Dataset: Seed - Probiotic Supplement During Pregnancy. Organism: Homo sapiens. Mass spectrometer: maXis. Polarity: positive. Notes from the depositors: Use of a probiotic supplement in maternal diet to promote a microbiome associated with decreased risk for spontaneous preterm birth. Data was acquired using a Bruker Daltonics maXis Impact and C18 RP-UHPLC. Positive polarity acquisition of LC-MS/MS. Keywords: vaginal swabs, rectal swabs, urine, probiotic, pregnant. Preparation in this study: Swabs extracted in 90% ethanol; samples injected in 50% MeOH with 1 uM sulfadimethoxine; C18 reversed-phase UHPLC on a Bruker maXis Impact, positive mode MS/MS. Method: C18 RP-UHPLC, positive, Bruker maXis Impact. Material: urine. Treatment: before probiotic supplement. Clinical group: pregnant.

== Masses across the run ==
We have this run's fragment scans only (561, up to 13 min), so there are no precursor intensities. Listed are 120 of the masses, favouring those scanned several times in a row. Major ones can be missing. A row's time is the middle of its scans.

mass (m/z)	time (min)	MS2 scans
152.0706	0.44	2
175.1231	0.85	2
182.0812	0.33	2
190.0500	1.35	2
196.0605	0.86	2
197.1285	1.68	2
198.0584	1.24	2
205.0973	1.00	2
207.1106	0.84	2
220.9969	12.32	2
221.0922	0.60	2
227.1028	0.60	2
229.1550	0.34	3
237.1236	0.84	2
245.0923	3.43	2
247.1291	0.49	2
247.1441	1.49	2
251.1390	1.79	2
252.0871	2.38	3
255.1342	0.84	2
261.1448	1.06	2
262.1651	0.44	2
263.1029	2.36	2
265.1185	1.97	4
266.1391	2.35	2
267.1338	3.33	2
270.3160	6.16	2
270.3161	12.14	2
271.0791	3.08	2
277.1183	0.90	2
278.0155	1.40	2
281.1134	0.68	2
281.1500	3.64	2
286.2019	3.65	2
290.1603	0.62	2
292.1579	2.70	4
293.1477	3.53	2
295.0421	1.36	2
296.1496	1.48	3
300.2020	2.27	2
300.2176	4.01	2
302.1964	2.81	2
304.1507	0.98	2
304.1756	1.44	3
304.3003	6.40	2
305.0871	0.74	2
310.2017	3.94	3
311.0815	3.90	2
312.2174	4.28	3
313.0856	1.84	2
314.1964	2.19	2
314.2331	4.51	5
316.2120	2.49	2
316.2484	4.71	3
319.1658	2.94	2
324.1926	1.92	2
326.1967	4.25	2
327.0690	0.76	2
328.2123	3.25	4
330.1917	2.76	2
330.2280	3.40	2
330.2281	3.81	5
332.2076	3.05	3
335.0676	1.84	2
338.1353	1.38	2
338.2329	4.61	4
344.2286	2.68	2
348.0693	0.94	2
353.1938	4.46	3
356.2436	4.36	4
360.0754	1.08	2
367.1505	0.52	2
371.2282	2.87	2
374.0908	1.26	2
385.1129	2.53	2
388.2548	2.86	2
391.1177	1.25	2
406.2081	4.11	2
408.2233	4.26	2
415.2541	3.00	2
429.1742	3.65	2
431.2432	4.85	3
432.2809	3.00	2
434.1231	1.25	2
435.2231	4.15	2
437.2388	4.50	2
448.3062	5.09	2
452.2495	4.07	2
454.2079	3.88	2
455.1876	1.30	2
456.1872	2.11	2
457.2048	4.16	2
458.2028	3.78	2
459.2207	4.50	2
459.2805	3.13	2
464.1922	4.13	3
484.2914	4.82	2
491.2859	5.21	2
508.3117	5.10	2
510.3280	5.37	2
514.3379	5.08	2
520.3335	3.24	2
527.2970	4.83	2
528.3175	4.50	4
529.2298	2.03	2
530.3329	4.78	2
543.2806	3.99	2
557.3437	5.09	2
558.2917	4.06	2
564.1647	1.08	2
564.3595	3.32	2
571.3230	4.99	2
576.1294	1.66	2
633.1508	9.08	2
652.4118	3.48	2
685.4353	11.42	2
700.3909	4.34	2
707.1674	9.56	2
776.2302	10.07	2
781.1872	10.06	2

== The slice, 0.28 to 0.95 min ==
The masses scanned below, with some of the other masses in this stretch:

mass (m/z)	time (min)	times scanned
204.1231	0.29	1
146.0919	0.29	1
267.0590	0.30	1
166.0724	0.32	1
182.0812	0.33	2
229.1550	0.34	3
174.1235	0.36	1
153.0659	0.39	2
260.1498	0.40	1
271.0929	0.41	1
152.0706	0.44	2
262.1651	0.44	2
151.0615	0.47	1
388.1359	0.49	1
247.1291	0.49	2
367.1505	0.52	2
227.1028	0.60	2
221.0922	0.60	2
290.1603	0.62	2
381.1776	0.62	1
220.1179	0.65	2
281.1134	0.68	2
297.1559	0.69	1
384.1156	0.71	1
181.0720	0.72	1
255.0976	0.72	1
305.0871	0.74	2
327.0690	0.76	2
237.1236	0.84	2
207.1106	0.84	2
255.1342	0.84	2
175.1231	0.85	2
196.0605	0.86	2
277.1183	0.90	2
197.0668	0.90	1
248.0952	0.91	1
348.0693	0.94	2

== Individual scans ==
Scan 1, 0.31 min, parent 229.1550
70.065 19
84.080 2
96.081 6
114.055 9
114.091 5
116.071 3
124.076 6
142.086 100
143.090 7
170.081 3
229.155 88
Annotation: Tentatively Tmap, CC(C(=O)N1CCCC1C(=O)[O-])[N+](C)(C)C (C11H21N2O3, [M]+). Estimated probability 0.68.
Possible structures (probability): Tmap, CC(C(=O)N1CCCC1C(=O)[O-])[N+](C)(C)C as [M]+ (0.68); C[N+](C)(C)CCC(=O)N1CCCC1C(=O)O as [M]+ (in silico) (0.03); not listed (0.29)
Peak assignments: 229.155 = precursor; 142.086 = C7H12NO2+ (loss of C4H9NO); 124.076 = C7H10NO+ (loss of C4H11NO2); 114.091 = C6H12NO+ (loss of C5H9NO2); 114.055 = C5H8NO2+ (loss of C6H13NO); 96.081 = C6H10N+ (loss of C5H11NO3); 70.065 = C4H8N+ (loss of C7H13NO3)

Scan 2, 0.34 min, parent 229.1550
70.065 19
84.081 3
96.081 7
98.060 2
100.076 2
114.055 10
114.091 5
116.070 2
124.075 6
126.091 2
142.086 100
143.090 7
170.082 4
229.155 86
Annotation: Tentatively Tmap, CC(C(=O)N1CCCC1C(=O)[O-])[N+](C)(C)C (C11H21N2O3, [M]+). Estimated probability 0.68.
Possible structures (probability): Tmap, CC(C(=O)N1CCCC1C(=O)[O-])[N+](C)(C)C as [M]+ (0.68); C[N+](C)(C)CCC(=O)N1CCCC1C(=O)O as [M]+ (in silico) (0.03); not listed (0.29)
Peak assignments: 229.155 = precursor; 170.082 = C8H12NO3+ (loss of C3H9N); 142.086 = C7H12NO2+ (loss of C4H9NO); 124.075 = C7H10NO+ (loss of C4H11NO2); 114.091 = C6H12NO+ (loss of C5H9NO2); 114.055 = C5H8NO2+ (loss of C6H13NO); 96.081 = C6H10N+ (loss of C5H11NO3); 70.065 = C4H8N+ (loss of C7H13NO3)

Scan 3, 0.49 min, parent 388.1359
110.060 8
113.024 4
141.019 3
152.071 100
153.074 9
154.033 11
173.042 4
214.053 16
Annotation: Low-mass fragments fit 152.071 C8H10NO2+, 110.060 C6H8NO+. No confident formula. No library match.

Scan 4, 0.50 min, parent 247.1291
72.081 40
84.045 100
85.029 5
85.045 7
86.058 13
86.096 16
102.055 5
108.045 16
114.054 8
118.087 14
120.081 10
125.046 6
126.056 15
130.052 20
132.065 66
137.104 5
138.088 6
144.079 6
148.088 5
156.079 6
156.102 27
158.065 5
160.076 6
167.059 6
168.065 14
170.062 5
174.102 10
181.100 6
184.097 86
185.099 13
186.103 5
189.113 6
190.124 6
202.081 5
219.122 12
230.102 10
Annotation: Ion C10H19N2O5+, likely [M+H]+ of C10H18N2O5; structure open. Estimated probability 0.91.
Possible structures for C10H18N2O5 [M+H]+ (probability): gamma-glutamylvaline, CC(C)C(NC(=O)CCC(N)C(=O)O)C(=O)O (0.55); 2-amino-5-[[(1S)-1-carboxybutyl]amino]-5-oxopentanoic acid, CCCC(NC(=O)CCC(N)C(=O)O)C(=O)O (0.04); H-glu-val-oh, CC(C)C(NC(=O)C(N)CCC(=O)O)C(=O)O (0.03); not listed (0.38)
Peak assignments: 230.102 = C10H16NO5+ (loss of NH3); 189.113 = C9H17O4+ (loss of CH2N2O); 184.097 = C9H14NO3+ (loss of CH5NO2); 168.065 = C8H10NO3+; 156.102 = C8H14NO2+ (loss of C2H5NO3); 132.065 = C5H10NO3+ (loss of C5H9NO2); 130.052 = C8H6N2+•; 126.056 = C6H8NO2+ (loss of C4H11NO3); 120.081 = C8H10N+; 118.087 = C5H12NO2+ (loss of C5H7NO3); 114.054 = C5H8NO2+ (loss of C5H11NO3); 102.055 = C4H8NO2+ (loss of C6H11NO3); 86.096 = C5H12N+ (loss of C5H7NO5); 85.029 = C4H5O2+ (loss of C6H14N2O3); 84.045 = C4H6NO+ (loss of C6H13NO4); 72.081 = C4H10N+ (loss of C6H9NO5)

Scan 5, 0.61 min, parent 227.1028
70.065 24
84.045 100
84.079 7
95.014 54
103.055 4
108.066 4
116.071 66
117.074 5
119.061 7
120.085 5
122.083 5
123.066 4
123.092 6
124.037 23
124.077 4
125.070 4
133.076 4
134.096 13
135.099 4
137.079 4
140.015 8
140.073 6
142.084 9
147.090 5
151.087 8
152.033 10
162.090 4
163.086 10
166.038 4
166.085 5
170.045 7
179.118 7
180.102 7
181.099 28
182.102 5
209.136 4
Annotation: [M+H]+ of C10H14N2O4; a weak lead is PyroGlu-Pro, O=C1CCC(C(=O)N2CCCC2C(=O)O)N1 or something close to it. Estimated probability 0.50.
Peak assignments: 170.045 = C7H8NO4+ (loss of C3H7N); 163.086 = C9H11N2O+ (loss of CH2O2 + H2O); 151.087 = C8H11N2O+ (loss of C2H4O3); 134.096 = C9H12N+ (loss of CH3NO4); 133.076 = C8H9N2+ (loss of C2H6O4); 123.092 = C7H11N2+ (loss of C3H4O4); 119.061 = C7H7N2+ (loss of C3H8O4); 116.071 = C5H10NO2+ (loss of C5H5NO2); 103.055 = C8H7+ (loss of C2H8N2O4); 95.014 = C5H3O2+ (loss of C5H12N2O2); 84.045 = C4H6NO+ (loss of C6H9NO3); 70.065 = C4H8N+ (loss of C6H7NO4)

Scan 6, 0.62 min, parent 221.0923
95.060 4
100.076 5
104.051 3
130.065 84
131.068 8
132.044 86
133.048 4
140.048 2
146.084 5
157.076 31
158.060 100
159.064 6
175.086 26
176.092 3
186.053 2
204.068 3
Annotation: Ion C11H13N2O3+, likely [M+H]+ of C11H12N2O3; structure open. Estimated probability 0.98.
Possible structures for C11H12N2O3 [M+H]+ (probability): Oxindolylalanine, NC(CC1C(=O)Nc2ccccc21)C(=O)O (0.39); 2-amino-3-(3-hydroxyindol-3-yl)propanoic acid, NC(CC1(O)C=Nc2ccccc21)C(=O)O (0.05); 2-(3-amino-2-oxo-3,4-dihydro-1H-quinolin-4-yl)acetic acid, NC1C(=O)Nc2ccccc2C1CC(=O)O (0.04); NC1CC2(O)C(O)c3ccccc3N2C1=O (in silico) (0.03); not listed (0.49)
Peak assignments: 175.086 = C10H11N2O+ (loss of CH2O2); 158.060 = C10H8NO+ (loss of CH5NO2); 157.076 = C10H9N2+ (loss of CH2O2 + H2O); 132.044 = C8H6NO+ (loss of C3H7NO2); 130.065 = C9H8N+ (loss of C2H5NO3); 100.076 = C5H10NO+ (loss of C6H3NO2); 95.060 = C5H7N2+ (loss of C6H6O3)

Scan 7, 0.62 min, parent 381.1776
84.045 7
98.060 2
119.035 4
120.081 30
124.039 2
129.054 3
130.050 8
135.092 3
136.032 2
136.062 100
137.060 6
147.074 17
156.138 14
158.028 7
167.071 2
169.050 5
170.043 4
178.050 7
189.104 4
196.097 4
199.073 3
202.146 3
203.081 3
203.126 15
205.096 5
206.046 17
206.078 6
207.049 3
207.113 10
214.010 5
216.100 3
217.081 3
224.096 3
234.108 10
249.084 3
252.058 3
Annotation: Low-mass fragments fit 137.060 C8H9O2+, 136.062 C5H6N5+, 130.050 C5H8NO3+, 120.081 C8H10N+, 84.045 C4H6NO+. Often a marker: 136.062 (protonated adenine), 120.081 (phenylalanine immonium); isomers are possible. No confident formula. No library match.

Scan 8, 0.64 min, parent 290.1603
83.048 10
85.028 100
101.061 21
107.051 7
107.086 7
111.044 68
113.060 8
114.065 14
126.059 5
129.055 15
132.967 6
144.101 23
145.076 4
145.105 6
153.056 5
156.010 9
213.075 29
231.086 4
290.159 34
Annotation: Fragments are those of a acylcarnitine. Mass fits CAR 6:1;O2, C13H23NO6, as [M+H]+.
Peak assignments: 290.159 = precursor; 231.086 = C10H15O6+ (loss of C3H9N); 213.075 = C10H13O5+; 144.101 = C7H14NO2+ (loss of C6H10O4); 129.055 = C6H9O3+ (loss of C7H15NO3); 113.060 = C6H9O2+ (loss of C7H15NO4); 111.044 = C6H7O2+ (loss of C7H17NO4); 107.086 = C8H11+ (loss of C5H13NO6); 85.028 = C4H5O2+; 83.048 = C5H7O+

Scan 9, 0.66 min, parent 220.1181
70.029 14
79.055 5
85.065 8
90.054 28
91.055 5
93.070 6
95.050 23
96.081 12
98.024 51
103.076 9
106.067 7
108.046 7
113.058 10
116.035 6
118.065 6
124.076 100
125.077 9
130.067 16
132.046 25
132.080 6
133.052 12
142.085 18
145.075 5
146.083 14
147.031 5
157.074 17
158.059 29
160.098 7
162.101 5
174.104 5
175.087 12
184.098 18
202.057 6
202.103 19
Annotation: [M+H]+ of C9H17NO5, probably pantothenic acid, CC(C)(CO)C(O)C(=O)NCCC(=O)O. This scan alone may not settle the call. Estimated probability 0.88.
Possible structures for C9H17NO5 [M+H]+ (probability): pantothenic acid, CC(C)(CO)C(O)C(=O)NCCC(=O)O (0.88); not listed (0.12)
Peak assignments: 124.076 = C7H10NO+; 118.065 = C8H8N+; 116.035 = C4H6NO3+ (piece *C(=O)NCCC(=O)O); 103.076 = C5H11O2+ (piece *C(O)C(C)(C)CO); 98.024 = C4H4NO2+; 96.081 = C6H10N+ (loss of C3H8O5); 95.050 = C6H7O+; 93.070 = C7H9+; 90.054 = C3H8NO2+ (loss of C6H10O3); 85.065 = C5H9O+ (loss of C4H9NO4); 79.055 = C6H7+; 70.029 = C3H4NO+ (loss of C6H14O4)

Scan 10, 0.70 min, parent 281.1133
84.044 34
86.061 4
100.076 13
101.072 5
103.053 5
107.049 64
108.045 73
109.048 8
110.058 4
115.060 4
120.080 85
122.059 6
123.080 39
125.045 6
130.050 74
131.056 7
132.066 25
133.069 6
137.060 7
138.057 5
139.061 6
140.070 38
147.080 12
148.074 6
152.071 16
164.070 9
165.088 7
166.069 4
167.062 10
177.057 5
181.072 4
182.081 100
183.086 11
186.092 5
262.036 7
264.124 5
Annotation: Ion C13H17N2O5+, likely [M+H]+ of C13H16N2O5; structure open. Estimated probability 0.92.
Possible structures for C13H16N2O5 [M+H]+ (probability): 3-hydroxyphenylacetoylglutamine, NC(=O)CCC(NC(=O)Cc1cccc(O)c1)C(=O)O (0.06); NC(=O)CCC(NC(=O)Cc1ccc(O)cc1)C(=O)O (in silico) (0.05); not listed (0.89)
Peak assignments: 186.092 = C12H12NO+ (loss of CH5NO4); 182.081 = C9H12NO3+ (loss of C4H5NO2); 164.070 = C9H10NO2+ (loss of C4H7NO3); 152.071 = C8H10NO2+ (loss of C5H7NO3); 147.080 = C10H11O+ (loss of C3H6N2O4); 140.070 = C7H10NO2+ (loss of C6H7NO3); 137.060 = C8H9O2+ (loss of C5H8N2O3); 132.066 = C5H10NO3+ (loss of C8H7NO2); 130.050 = C5H8NO3+ (loss of C8H9NO2); 125.045 = C3H9O5+ (loss of C10H8N2); 123.080 = C8H11O+ (loss of C5H6N2O4); 122.059 = C7H8NO+ (loss of C6H9NO4); 120.080 = C8H10N+ (loss of C5H7NO5); 108.045 = C6H6NO+ (loss of C7H11NO4); 107.049 = C7H7O+ (loss of C6H10N2O4); 101.072 = C4H9N2O+ (loss of C9H8O4); 100.076 = C5H10NO+ (loss of C8H7NO4); 84.044 = C4H6NO+ (loss of C9H11NO4)

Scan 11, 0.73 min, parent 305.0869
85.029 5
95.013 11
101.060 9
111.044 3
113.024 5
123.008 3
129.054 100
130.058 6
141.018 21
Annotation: Composition C12H17O9+; not identified further. Estimated probability 0.99.
Peak assignments: 141.018 = C6H5O4+ (loss of C6H12O5); 129.054 = C6H9O3+ (loss of C6H8O6); 113.024 = C5H5O3+ (loss of C7H12O6); 101.060 = C5H9O2+; 95.013 = C5H3O2+; 85.029 = C4H5O2+

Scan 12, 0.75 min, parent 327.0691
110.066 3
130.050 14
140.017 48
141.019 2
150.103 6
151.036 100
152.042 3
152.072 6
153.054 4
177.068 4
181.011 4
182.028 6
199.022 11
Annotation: Ion C12H16NaO9+, likely [M+Na]+ of C12H16O9; structure open. This scan alone may not settle the call. Estimated probability 0.92.
Peak assignments: 199.022 = C6H8NaO6+ (loss of C6H8O3); 151.036 = C6H8NaO3+ (loss of C6H8O6)

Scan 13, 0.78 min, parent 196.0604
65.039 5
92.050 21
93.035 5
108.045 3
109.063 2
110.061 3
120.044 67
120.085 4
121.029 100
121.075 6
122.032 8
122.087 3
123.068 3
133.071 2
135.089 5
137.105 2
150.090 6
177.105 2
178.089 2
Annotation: Ion C9H10NO4+, likely [M+H]+ of C9H9NO4; structure open. Estimated probability 0.97. Class: Benzene and substituted derivatives.
Possible structures for C9H9NO4 [M+H]+ (probability): Salicyluric acid, O=C(O)CNC(=O)c1ccccc1O (0.09); 4-Hydroxyhippuric acid, O=C(O)CNC(=O)c1ccc(O)cc1 (0.05); m-Hydroxyhippuric acid, O=C(O)CNC(=O)c1cccc(O)c1 (0.04); not listed (0.82)
Peak assignments: 121.029 = C7H5O2+ (loss of C2H5NO2); 120.044 = C7H6NO+ (loss of C2H4O3); 92.050 = C6H6N+ (loss of C3H4O4); 65.039 = C5H5+ (loss of C4H5NO4)

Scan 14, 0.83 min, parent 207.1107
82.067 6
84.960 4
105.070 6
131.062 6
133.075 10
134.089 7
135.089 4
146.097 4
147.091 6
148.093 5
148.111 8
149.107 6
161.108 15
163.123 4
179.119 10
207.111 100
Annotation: Composition C9H16N2NaO2+; not identified further. Another ion of the same compound would help confirm this.

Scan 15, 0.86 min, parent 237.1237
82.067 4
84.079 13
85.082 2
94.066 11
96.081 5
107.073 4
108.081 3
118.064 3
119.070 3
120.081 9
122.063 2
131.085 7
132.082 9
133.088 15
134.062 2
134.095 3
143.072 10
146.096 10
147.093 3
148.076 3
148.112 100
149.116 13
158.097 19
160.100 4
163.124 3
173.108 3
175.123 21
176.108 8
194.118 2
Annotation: Composition C12H17N2O3+; not identified further. Estimated probability 0.99.
Peak assignments: 175.123 = C11H15N2+ (loss of CH2O3); 158.097 = C11H12N+ (loss of CH5NO3); 148.112 = C10H14N+ (loss of C2H3NO3); 146.096 = C10H12N+ (loss of C2H5NO3); 131.085 = C10H11+ (loss of C2H6N2O3); 120.081 = C8H10N+ (loss of C4H7NO3); 96.081 = C6H10N+ (loss of C6H7NO3); 94.066 = C6H8N+ (loss of C6H9NO3)

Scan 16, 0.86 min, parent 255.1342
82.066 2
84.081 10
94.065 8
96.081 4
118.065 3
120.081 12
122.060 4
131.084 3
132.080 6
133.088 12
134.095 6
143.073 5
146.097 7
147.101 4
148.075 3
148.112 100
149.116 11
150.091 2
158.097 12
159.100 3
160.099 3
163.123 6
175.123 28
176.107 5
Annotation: Ion C12H19N2O4+, likely [M+H]+ of C12H18N2O4; structure open. Estimated probability 0.91.
Peak assignments: 176.107 = C11H14NO+ (loss of CH5NO3); 175.123 = C11H15N2+ (loss of CH4O4); 163.123 = C10H15N2+ (loss of C2H4O4); 158.097 = C11H12N+; 148.112 = C10H14N+ (loss of C2H5NO4); 133.088 = C9H11N+•; 132.080 = C9H10N+ (loss of C3H9NO4); 120.081 = C8H10N+ (loss of C4H9NO4); 94.065 = C6H8N+ (loss of C6H11NO4); 84.081 = C5H10N+ (loss of C7H9NO4)

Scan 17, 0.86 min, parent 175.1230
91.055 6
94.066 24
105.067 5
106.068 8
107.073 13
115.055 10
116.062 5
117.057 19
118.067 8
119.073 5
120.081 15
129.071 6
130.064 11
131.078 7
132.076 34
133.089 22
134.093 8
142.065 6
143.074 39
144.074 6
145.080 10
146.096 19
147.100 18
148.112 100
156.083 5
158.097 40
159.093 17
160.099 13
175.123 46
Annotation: Ion C11H15N2+, likely [M+H]+ of C11H14N2; structure open. Estimated probability 0.86.
Peak assignments: 175.123 = precursor; 158.097 = C11H12N+ (loss of NH3); 148.112 = C10H14N+ (loss of HCN); 146.096 = C10H12N+ (loss of CH3N); 133.089 = C9H11N+•; 120.081 = C8H10N+ (loss of C3H5N); 117.057 = C8H7N+•; 107.073 = C7H9N+•; 94.066 = C6H8N+ (loss of C5H7N); 91.055 = C7H7+ (loss of C4H8N2)

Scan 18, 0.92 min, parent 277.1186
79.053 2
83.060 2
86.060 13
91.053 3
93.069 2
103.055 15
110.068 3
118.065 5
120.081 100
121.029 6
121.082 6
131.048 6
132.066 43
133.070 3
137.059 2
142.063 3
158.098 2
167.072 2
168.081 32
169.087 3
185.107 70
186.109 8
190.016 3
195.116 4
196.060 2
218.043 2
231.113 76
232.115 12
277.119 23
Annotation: Ion C14H17N2O4+, likely [M+H]+ of C14H16N2O4; structure open. Estimated probability 0.92.
Possible structures for C14H16N2O4 [M+H]+ (probability): N#CCCC(NC(Cc1ccccc1)C(=O)O)C(=O)O (in silico) (0.16); not listed (0.84)
Peak assignments: 277.119 = precursor; 231.113 = C13H15N2O2+ (loss of CH2O2); 185.107 = C12H13N2+ (loss of C2H4O4); 168.081 = C12H10N+ (loss of C2H7NO4); 132.066 = C5H10NO3+ (loss of C9H7NO); 121.029 = C7H5O2+ (loss of C7H12N2O2); 120.081 = C8H10N+ (loss of C6H7NO4); 118.065 = C8H8N+ (loss of C6H9NO4); 103.055 = C8H7+ (loss of C6H10N2O4); 86.060 = C4H8NO+ (loss of C10H9NO3)

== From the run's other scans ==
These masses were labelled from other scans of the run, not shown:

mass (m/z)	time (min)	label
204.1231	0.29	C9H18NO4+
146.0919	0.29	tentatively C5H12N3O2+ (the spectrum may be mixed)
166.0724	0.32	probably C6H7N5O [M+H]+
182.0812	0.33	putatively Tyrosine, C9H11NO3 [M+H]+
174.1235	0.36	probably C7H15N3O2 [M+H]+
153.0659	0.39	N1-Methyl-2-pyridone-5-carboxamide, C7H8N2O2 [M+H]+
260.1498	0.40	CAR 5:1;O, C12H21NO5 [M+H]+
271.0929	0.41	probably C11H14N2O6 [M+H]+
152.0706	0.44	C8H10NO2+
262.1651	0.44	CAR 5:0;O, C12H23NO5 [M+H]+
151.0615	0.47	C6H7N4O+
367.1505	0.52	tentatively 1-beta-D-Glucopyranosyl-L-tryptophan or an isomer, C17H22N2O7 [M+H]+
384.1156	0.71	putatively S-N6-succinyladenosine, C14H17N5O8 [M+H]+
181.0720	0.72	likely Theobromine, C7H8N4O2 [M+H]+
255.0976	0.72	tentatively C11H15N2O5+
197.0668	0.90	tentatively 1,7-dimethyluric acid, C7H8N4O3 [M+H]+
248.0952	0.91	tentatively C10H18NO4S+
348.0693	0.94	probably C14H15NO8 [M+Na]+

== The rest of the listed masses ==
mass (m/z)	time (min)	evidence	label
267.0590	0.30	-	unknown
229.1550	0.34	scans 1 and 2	tentatively Tmap, C11H21N2O3 [M]+
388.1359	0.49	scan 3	unknown
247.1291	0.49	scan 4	probably C10H18N2O5 [M+H]+
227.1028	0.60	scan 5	tentatively PyroGlu-Pro or an isomer, C10H14N2O4 [M+H]+
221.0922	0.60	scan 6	probably C11H12N2O3 [M+H]+
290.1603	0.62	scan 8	CAR 6:1;O2, C13H23NO6 [M+H]+
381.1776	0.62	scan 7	unknown
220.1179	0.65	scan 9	likely pantothenic acid, C9H17NO5 [M+H]+
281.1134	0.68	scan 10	probably C13H16N2O5 [M+H]+
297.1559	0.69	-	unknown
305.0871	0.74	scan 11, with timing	probably [M+H]+ of the molecule that gives 327.0690 (C12H16O9)
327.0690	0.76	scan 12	probably C12H16O9 [M+Na]+
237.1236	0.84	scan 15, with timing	probably [M+H-H2O]+ of the molecule that gives 255.1342 (C12H18N2O4)
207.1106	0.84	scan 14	probably C9H16N2NaO2+
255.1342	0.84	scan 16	probably C12H18N2O4 [M+H]+
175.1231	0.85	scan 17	probably C11H14N2 [M+H]+
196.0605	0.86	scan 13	probably C9H9NO4 [M+H]+
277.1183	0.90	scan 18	probably C14H16N2O4 [M+H]+

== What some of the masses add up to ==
- At 0.76 min, 2 masses probably come from one molecule, C12H16O9: 327.0690 [M+Na]+ and 305.0871 [M+H]+.
- At 0.84 min, 2 masses probably come from one molecule, C12H18N2O4: 255.1342 [M+H]+ and 237.1236 [M+H-H2O]+.